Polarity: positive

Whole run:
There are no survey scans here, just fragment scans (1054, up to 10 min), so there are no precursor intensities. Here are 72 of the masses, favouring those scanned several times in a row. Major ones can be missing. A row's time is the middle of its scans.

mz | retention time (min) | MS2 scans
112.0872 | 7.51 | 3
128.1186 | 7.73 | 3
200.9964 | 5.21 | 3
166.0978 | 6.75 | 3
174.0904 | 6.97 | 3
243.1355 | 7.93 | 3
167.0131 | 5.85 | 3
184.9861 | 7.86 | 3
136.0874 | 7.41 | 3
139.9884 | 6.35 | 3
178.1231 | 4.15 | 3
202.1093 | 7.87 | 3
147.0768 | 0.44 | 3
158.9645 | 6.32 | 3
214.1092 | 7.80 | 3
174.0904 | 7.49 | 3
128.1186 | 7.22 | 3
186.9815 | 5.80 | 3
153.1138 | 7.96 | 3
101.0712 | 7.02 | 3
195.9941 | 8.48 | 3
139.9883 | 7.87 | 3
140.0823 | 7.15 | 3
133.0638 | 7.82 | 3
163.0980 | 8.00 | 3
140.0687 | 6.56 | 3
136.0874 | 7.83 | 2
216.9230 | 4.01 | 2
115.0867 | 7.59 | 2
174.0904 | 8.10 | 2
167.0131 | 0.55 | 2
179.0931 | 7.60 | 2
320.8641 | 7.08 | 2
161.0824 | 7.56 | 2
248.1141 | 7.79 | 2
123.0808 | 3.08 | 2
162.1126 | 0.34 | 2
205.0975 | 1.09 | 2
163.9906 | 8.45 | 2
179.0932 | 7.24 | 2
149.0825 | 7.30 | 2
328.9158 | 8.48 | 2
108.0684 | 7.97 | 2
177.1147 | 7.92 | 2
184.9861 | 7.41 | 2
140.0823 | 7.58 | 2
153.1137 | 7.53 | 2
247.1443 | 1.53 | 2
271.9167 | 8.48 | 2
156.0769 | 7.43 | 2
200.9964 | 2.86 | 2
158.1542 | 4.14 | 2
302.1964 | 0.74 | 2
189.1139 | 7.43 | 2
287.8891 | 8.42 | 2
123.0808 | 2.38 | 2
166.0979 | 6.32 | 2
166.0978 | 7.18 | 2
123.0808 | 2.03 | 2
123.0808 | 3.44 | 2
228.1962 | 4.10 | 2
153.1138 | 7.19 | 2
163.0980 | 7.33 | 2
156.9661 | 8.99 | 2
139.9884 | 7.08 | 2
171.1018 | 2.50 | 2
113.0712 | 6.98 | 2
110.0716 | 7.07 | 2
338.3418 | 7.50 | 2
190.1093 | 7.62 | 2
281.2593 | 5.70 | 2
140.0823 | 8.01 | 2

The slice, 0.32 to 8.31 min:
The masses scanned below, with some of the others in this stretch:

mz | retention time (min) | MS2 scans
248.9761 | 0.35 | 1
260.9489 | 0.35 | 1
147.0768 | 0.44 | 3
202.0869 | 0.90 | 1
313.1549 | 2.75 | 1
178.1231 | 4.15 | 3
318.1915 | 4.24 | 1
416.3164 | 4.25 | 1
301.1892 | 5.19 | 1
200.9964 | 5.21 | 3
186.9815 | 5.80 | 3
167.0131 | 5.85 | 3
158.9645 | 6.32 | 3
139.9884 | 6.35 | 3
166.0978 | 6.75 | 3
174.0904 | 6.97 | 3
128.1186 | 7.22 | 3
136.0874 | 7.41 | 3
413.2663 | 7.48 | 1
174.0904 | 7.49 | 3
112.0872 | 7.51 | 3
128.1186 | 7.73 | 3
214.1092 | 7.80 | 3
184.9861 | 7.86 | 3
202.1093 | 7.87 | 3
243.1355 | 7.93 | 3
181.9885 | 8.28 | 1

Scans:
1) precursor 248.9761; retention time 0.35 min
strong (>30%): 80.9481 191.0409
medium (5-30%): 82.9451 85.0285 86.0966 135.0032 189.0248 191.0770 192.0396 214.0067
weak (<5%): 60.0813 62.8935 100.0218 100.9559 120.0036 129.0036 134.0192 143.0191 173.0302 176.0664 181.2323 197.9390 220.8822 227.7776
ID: No confident match or formula.

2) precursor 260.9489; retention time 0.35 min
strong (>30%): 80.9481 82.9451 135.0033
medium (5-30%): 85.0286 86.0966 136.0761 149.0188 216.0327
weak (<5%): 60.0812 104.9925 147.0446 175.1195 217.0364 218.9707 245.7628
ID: Unknown.

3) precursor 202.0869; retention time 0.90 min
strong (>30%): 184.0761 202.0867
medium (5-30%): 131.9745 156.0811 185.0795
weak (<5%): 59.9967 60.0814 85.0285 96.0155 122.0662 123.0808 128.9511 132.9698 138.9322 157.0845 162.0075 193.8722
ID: Tentative formulas, best first: C12H12NO2+ 0.95. Top candidate: [M+H]+ of C12H11NO2. Under C12H12NO2+: assigned ions: 184.0761 C12H10NO+, 156.0811 C11H10N+. Precursor loses H2O to 184.0761, CH2O2 to 156.0811.

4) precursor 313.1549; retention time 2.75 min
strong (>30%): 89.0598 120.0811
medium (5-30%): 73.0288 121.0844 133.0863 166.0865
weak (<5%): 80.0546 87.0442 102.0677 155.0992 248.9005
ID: Likely Phe-Phe, NC(Cc1ccccc1)C(=O)NC(Cc1ccccc1)C(=O)O or a close isomer (C18H20N2O3, [M+H]+). Confidence 0.90. Class: Carboxylic acids and derivatives.
Fragment ions:
- 166.0865: C9H12NO2+
- 120.0811: C8H10N+
- 73.0288: C3H5O2+

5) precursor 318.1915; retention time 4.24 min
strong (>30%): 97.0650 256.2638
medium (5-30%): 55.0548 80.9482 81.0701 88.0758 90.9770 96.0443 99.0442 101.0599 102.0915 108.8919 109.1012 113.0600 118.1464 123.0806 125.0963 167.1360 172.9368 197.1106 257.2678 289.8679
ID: Tentative composition C15H28NO6+. A better scan would help confirm this. Confidence 0.87.
Fragment ions:
- 125.0963: C8H13O+
- 123.0806: C8H11O+
- 113.0600: C6H9O2+
- 109.1012: C8H13+
- 101.0599: C5H9O2+
- 99.0442: C5H7O2+
- 97.0650: C6H9O+
- 81.0701: C6H9+
- 55.0548: C4H7+

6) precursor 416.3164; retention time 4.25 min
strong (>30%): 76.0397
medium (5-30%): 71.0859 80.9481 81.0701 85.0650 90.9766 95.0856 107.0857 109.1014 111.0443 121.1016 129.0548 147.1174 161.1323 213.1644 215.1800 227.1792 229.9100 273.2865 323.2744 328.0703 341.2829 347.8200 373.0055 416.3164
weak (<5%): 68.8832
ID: Likely Glycolithocholic acid, CC(CCC(=O)NCC(=O)O)C1CCC2C3CCC4CC(O)CCC4(C)C3CCC12C or a close isomer (C26H43NO4, [M+H-H2O]+). Confidence 0.87.
Chance of each structure:
- Glycolithocholic acid, CC(CCC(=O)NCC(=O)O)C1CCC2C3CCC4CC(O)CCC4(C)C3CCC12C as [M+H-H2O]+, p=48%
- CC(CCC(=O)NCC(=O)O)C1CCC2C3CCC4CC=CCC4(C)C3CCC12C as [M+H]+ (in silico), p=3%
- something else, p=49%
Fragment ions:
- 416.3164: C26H42NO3+ precursor
- 323.2744: C24H35+
- 227.1792: C17H23+
- 215.1800: C16H23+
- 213.1644: C16H21+
- 161.1323: C12H17+
- 147.1174: C11H15+
- 129.0548: C6H9O3+
- 121.1016: C9H13+
- 111.0443: C6H7O2+
- 109.1014: C8H13+
- 107.0857: C8H11+
- 95.0856: C7H11+
- 85.0650: C5H9O+
- 81.0701: C6H9+
- 76.0397: C2H6NO2+
- 71.0859: C5H11+

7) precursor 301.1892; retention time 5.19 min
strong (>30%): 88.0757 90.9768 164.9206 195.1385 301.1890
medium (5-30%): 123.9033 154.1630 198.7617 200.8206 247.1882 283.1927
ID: Ion formula C16H26N2NaO2+; adduct and structure open. Another ion of the same compound would help confirm this. Much of the strong signal is not assigned to this ion.

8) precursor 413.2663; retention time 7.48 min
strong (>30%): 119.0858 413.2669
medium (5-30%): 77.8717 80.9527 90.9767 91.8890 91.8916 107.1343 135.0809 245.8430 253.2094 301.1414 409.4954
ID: Tentative composition C24H38NaO4+. A better scan would help confirm this. Confidence 0.80.
Chance of each structure for C24H38O4 [M+Na]+:
- Dioctyl Phthalate, CCCCCCCCOC(=O)c1ccccc1C(=O)OCCCCCCCC, p=21%
- Diisooctyl phthalate, CC(C)CCCCCOC(=O)c1ccccc1C(=O)OCCCCCC(C)C, p=3%
- something else, p=76%
Fragment ions:
- 413.2669: C24H38NaO4+ precursor
- 301.1414: C16H22NaO4+
- 135.0809: C9H11O+
- 119.0858: C9H11+

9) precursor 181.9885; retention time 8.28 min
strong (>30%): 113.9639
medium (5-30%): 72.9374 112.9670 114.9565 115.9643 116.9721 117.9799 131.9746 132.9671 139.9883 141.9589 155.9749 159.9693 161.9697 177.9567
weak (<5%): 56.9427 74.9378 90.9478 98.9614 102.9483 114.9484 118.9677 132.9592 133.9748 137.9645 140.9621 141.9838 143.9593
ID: Reads as inorganic or metal-containing ion. Confidence 0.80.

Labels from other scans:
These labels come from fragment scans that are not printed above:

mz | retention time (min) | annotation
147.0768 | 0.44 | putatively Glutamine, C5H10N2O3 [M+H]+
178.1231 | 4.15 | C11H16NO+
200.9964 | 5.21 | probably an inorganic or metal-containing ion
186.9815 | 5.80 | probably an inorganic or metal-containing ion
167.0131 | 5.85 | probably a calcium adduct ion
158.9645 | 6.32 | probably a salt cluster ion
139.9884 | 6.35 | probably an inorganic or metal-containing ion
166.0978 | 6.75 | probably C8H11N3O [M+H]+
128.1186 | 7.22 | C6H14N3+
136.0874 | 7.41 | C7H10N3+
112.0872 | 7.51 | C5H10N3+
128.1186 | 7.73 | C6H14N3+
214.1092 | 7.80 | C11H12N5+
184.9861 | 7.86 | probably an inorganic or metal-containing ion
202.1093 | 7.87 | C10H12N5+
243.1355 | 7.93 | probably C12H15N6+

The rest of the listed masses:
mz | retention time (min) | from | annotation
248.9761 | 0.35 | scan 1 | unknown
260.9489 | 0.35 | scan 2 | unknown
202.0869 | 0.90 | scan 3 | unknown
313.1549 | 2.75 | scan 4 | likely Phe-Phe or an isomer, C18H20N2O3 [M+H]+
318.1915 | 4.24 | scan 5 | tentatively C15H28NO6+
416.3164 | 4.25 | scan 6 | likely Glycolithocholic acid or an isomer, C26H43NO4 [M+H-H2O]+
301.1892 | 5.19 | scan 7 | probably C16H26N2NaO2+ (the spectrum may be mixed)
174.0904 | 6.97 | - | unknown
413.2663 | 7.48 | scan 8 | tentatively C24H38NaO4+
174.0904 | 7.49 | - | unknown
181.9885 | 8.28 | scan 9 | probably an inorganic or metal-containing ion